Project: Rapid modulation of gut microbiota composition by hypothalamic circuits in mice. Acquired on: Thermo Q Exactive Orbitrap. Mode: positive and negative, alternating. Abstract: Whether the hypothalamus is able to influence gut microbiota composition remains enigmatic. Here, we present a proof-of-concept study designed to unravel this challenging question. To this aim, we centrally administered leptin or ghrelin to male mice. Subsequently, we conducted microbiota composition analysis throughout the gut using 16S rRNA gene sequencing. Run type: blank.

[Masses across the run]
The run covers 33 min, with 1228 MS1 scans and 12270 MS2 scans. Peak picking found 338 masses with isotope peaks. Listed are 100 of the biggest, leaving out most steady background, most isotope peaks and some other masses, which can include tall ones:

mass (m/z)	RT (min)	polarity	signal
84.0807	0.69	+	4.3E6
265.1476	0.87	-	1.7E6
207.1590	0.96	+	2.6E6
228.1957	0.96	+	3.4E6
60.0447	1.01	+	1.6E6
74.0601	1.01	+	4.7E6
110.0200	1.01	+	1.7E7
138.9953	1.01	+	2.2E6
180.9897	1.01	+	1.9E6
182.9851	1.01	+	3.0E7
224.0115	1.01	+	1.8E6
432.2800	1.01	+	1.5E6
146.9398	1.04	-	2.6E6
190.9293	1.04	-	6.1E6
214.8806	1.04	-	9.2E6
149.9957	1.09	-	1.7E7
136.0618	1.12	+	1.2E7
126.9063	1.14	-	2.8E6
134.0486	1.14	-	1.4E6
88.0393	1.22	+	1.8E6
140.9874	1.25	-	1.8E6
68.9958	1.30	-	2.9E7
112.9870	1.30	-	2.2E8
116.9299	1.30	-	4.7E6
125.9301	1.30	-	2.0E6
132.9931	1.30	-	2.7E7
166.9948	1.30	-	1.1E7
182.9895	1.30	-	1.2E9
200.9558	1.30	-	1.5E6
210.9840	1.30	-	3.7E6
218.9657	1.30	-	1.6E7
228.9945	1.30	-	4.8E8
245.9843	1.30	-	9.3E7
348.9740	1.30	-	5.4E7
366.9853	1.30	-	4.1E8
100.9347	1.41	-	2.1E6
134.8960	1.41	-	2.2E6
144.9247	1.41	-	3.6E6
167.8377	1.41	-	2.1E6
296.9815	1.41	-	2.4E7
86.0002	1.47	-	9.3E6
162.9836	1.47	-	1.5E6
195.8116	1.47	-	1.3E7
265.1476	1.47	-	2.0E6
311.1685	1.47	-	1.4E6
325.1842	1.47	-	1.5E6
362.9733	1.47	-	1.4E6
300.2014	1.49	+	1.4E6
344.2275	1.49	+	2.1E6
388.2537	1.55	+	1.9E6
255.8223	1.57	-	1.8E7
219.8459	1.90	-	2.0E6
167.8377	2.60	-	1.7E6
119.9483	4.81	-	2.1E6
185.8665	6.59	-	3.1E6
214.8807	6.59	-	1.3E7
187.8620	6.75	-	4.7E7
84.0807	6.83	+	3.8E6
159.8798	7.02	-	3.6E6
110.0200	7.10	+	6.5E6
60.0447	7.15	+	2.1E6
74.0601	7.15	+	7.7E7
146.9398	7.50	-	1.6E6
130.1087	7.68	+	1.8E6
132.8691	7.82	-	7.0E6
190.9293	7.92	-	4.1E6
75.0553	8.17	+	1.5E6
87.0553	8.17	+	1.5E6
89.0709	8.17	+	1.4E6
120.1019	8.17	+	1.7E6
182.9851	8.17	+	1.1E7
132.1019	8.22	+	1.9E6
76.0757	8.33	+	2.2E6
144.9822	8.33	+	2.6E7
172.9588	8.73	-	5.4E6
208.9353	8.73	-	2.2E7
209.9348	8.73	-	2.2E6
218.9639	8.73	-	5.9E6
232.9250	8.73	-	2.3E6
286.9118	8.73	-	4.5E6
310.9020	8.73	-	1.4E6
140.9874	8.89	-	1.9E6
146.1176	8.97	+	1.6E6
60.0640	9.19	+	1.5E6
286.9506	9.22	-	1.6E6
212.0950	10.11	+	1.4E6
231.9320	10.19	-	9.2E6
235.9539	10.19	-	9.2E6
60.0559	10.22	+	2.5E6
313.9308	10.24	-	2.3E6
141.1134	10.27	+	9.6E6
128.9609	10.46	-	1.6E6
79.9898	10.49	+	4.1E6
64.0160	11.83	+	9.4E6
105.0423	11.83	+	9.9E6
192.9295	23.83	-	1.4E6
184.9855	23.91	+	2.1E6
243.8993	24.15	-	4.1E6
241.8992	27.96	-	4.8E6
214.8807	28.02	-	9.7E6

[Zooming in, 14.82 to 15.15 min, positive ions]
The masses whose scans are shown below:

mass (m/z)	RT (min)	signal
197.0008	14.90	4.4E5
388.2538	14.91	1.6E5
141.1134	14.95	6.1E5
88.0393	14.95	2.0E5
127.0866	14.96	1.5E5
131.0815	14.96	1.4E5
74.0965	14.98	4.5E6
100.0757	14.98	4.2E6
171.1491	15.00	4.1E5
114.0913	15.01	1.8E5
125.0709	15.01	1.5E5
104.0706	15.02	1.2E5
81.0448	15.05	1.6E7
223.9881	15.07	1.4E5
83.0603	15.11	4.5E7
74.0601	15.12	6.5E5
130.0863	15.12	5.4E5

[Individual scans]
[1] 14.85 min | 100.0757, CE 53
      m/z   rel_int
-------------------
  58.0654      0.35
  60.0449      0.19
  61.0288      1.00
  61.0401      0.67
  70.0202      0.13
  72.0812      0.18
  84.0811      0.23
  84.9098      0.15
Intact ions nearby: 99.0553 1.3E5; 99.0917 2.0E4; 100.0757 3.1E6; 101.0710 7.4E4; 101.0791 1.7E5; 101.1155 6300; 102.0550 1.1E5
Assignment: Tentative composition C5H10NO+. Some main peaks are unassigned, so the spectrum may be mixed.

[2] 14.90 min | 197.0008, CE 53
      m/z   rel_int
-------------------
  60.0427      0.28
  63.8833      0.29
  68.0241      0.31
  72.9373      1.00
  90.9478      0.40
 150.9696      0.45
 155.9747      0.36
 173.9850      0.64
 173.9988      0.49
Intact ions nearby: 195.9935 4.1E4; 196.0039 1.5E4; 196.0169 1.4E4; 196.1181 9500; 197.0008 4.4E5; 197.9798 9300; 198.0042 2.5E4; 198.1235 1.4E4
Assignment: Likely inorganic or metal-containing ion.

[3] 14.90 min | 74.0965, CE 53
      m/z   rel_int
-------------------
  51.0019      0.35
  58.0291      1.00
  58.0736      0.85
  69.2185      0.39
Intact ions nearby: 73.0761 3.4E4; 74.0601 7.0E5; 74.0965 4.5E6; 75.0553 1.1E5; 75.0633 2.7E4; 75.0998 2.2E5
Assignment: Tentative composition C4H12N+. This scan alone may not settle the call. Some main peaks are unassigned, so the spectrum may be mixed.

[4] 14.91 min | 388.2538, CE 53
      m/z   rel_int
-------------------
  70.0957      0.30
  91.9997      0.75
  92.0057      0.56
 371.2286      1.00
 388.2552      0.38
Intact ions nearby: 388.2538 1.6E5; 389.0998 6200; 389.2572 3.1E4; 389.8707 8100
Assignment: Tentative composition C16H38NO9+. The call may need more than this one scan. Some main peaks are unassigned, so the spectrum may be mixed.

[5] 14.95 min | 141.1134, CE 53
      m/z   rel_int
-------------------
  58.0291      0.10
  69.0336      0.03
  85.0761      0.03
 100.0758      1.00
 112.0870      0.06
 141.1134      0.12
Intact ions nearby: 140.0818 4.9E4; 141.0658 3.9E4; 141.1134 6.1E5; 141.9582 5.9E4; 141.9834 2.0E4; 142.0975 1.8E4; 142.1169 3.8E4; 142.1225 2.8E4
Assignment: Composition C6H13N4+; not identified further.

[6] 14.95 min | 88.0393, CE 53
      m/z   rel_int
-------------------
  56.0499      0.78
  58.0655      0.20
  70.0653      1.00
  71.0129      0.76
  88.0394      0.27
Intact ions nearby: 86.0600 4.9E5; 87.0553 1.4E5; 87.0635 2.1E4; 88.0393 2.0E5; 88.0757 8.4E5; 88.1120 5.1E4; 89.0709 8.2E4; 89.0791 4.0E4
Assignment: Composition C3H6NO2+; not identified further. The spectrum may be mixed.

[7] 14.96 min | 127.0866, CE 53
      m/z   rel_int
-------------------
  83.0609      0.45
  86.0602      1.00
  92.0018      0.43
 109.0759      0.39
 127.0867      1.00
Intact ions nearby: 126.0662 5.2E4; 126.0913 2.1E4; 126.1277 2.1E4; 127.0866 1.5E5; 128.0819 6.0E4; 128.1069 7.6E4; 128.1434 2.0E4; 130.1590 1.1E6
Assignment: Composition C6H11N2O+; not identified further.
Peak assignments:
83.0609 C4H7N2+ (loss of C2H4O)
86.0602 C4H8NO+ (loss of C2H3N)
109.0759 C6H9N2+ (loss of H2O)
127.0867 C6H11N2O+ precursor

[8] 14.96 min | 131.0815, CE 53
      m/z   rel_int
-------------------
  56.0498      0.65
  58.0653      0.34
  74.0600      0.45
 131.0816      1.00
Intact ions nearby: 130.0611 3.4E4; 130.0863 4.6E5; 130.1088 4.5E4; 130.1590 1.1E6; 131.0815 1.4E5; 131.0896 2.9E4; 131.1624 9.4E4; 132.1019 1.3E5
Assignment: Ion C5H11N2O2+, likely [M+H]+ of C5H10N2O2; structure open. The spectrum may be mixed.
Peak assignments:
56.0498 C3H6N+ (loss of C2H5NO2)
58.0653 C3H8N+ (loss of C2H3NO2)
74.0600 C3H8NO+ (loss of C2H3NO)
131.0816 C5H11N2O2+ precursor

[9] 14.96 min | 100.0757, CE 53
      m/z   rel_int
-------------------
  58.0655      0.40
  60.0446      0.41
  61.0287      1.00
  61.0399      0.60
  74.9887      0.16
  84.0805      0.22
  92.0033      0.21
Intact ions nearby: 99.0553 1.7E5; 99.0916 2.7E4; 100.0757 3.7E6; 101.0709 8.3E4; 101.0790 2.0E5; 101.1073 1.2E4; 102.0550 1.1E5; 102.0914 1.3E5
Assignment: Tentative composition C5H10NO+. Some main peaks are unassigned, so the spectrum may be mixed.

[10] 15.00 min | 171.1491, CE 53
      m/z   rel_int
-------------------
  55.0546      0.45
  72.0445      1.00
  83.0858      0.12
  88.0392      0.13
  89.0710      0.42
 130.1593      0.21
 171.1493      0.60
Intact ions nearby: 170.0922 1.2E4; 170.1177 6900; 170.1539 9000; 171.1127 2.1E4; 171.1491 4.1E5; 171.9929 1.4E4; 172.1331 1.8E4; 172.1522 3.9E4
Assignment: Tentatively 3-Cyclohexyl-1,1-dimethylurea, CN(C)C(=O)NC1CCCCC1 (C9H18N2O, [M+H]+).
Candidates for C9H18N2O [M+H]+, with the chance of each:
3-Cyclohexyl-1,1-dimethylurea, CN(C)C(=O)NC1CCCCC1, p=58%
N,N,4,4,6-pentamethyl-5,6-dihydro-1,3-oxazin-2-amine, CC1CC(C)(C)N=C(N(C)C)O1, p=10%
other, p=32%
Peak assignments:
55.0546 C4H7+
72.0445 C3H6NO+ (loss of C6H13N)
83.0858 C6H11+ (loss of C3H8N2O)
89.0710 C3H9N2O+ (loss of C6H10)
171.1493 C9H19N2O+ precursor

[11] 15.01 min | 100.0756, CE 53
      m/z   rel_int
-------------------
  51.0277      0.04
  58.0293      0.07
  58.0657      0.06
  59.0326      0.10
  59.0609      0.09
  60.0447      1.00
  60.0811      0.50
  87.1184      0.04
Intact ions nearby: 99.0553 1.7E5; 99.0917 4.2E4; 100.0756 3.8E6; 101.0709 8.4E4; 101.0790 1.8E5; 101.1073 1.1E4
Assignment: Composition C5H10NO+; not identified further.
Peak assignments:
58.0293 C2H4NO+ (loss of C3H6)
58.0657 C3H8N+ (loss of C2H2O)
60.0447 C2H6NO+ (loss of C3H4)

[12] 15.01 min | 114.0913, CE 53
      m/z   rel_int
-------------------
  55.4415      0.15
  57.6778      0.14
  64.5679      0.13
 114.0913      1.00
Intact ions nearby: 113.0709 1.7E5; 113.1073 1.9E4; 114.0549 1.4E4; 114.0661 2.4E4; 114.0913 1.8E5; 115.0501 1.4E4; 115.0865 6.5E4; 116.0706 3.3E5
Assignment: Tentative composition C6H12NO+. Another ion of the same compound would help confirm this.

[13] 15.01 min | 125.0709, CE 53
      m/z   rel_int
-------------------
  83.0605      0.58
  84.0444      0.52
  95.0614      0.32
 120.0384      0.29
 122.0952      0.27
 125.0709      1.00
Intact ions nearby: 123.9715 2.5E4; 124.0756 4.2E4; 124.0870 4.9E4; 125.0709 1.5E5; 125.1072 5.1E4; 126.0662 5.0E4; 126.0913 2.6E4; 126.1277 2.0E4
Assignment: Composition C6H9N2O+; not identified further.
Peak assignments:
83.0605 C4H7N2+ (loss of C2H2O)
84.0444 C4H6NO+ (loss of C2H3N)
95.0614 C5H7N2+ (loss of CH2O)
125.0709 C6H9N2O+ precursor

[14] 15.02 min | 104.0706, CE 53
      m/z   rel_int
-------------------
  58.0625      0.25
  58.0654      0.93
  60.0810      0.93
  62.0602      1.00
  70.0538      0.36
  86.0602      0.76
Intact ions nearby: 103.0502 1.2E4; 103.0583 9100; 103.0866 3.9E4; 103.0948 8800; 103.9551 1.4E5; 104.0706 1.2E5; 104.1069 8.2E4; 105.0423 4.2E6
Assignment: Ion C4H10NO2+, likely [M+H]+ of C4H9NO2; structure open. The spectrum may be mixed.
Candidates for C4H9NO2 [M+H]+, with the chance of each:
gamma-Aminobutyric acid, NCCCC(=O)O, p=12%
HBA, CC(O)CC(N)=O, p=8%
2-aminobutyric acid, CCC(N)C(=O)O, p=4%
other, p=76%
Peak assignments:
58.0654 C3H8N+ (loss of CH2O2)
60.0810 C3H10N+ (loss of CO2)
62.0602 C2H8NO+ (loss of C2H2O)
86.0602 C4H8NO+ (loss of H2O)

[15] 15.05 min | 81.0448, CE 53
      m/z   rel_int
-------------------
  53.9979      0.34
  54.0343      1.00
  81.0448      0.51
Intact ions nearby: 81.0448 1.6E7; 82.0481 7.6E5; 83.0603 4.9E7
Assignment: Composition C4H5N2+; not identified further.
Candidates for C4H4N2 [M+H]+, with the chance of each:
Pyrimidine, c1cncnc1, p=8%
Pyrazine, c1cnccn1, p=6%
other, p=86%
Peak assignments:
54.0343 C3H4N+ (loss of HCN)
81.0448 C4H5N2+ precursor

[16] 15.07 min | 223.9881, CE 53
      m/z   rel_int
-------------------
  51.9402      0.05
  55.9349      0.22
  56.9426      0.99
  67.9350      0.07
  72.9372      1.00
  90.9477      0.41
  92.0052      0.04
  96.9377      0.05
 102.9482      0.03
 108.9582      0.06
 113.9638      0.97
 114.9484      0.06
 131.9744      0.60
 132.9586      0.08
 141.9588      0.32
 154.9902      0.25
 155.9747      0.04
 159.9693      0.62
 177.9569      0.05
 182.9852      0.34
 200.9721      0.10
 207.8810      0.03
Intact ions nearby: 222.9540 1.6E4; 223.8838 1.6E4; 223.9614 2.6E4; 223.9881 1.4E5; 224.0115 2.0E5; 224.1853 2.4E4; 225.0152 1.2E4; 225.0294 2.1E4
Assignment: Likely inorganic or metal-containing ion. The spectrum may be mixed.

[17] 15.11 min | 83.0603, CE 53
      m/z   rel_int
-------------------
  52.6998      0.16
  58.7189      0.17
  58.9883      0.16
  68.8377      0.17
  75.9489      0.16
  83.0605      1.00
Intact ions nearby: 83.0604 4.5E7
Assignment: Composition C4H7N2+; not identified further. This scan alone may not settle the call.

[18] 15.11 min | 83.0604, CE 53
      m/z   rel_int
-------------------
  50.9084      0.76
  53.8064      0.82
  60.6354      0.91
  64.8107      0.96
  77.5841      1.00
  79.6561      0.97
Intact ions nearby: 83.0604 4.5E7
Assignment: Composition C4H7N2+; not identified further. This scan alone may not settle the call. Some main peaks are unassigned, so the spectrum may be mixed.

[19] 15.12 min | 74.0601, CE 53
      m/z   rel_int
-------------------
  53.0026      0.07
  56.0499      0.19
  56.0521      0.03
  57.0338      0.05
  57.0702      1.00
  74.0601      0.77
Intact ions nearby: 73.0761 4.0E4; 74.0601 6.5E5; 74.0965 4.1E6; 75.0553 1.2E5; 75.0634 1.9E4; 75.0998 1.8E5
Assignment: Ion C3H8NO+, likely [M+H]+ of C3H7NO; structure open. The spectrum may be mixed.

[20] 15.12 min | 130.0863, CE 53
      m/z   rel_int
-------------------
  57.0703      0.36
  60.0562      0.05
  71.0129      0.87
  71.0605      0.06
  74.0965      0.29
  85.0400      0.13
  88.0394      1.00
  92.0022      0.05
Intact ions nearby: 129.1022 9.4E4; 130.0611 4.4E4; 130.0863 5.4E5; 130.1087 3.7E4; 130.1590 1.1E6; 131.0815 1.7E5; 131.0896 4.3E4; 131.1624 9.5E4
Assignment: Ion C6H12NO2+, likely [M+H]+ of C6H11NO2; structure open.
Candidates for C6H11NO2 [M+H]+, with the chance of each:
CC(C)NC(=O)C=CO (in silico), p=9%
3-propoxyprop-2-enamide, CCCOC=CC(N)=O, p=3%
3-hydroxy-N-propylprop-2-enamide, CCCNC(=O)C=CO, p=3%
other, p=85%
Peak assignments:
57.0703 C4H9+ (loss of C2H3NO2)
71.0129 C3H3O2+ (loss of C3H9N)
74.0965 C4H12N+ (loss of C2O2)
88.0394 C3H6NO2+ (loss of C3H6)

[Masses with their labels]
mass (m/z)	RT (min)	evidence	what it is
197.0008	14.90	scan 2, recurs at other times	probably an inorganic or metal-containing ion (perhaps background, or a peak's tail)
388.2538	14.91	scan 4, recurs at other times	tentatively C16H38NO9+ (the spectrum may be mixed) (perhaps background, or a peak's tail)
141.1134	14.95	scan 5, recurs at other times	probably C6H13N4+ (perhaps background, or a peak's tail)
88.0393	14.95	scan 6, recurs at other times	probably C3H6NO2+ (the spectrum may be mixed) (perhaps background, or a peak's tail)
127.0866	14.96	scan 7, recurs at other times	C6H11N2O+ (perhaps background, or a peak's tail)
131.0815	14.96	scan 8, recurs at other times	probably C5H10N2O2 [M+H]+ (the spectrum may be mixed) (perhaps background, or a peak's tail)
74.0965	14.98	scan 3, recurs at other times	tentatively C4H12N+ (the spectrum may be mixed) (perhaps background, or a peak's tail)
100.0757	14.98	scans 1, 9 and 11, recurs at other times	tentatively C5H10NO+ (the spectrum may be mixed) (perhaps background, or a peak's tail)
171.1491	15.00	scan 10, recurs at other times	tentatively 3-Cyclohexyl-1,1-dimethylurea, C9H18N2O [M+H]+ (perhaps background, or a peak's tail)
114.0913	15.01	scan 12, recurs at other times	tentatively C6H12NO+ (perhaps background, or a peak's tail)
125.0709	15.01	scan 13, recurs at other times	C6H9N2O+ (perhaps background, or a peak's tail)
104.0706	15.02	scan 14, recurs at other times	probably C4H9NO2 [M+H]+ (the spectrum may be mixed) (perhaps background, or a peak's tail)
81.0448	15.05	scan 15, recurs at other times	C4H5N2+ (perhaps background, or a peak's tail)
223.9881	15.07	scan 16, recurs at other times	probably an inorganic or metal-containing ion (perhaps background, or a peak's tail)
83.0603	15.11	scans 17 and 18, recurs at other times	probably C4H7N2+ (perhaps background, or a peak's tail)
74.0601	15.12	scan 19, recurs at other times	probably C3H7NO [M+H]+ (the spectrum may be mixed) (perhaps background, or a peak's tail)
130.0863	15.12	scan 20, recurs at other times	probably C6H11NO2 [M+H]+ (perhaps background, or a peak's tail)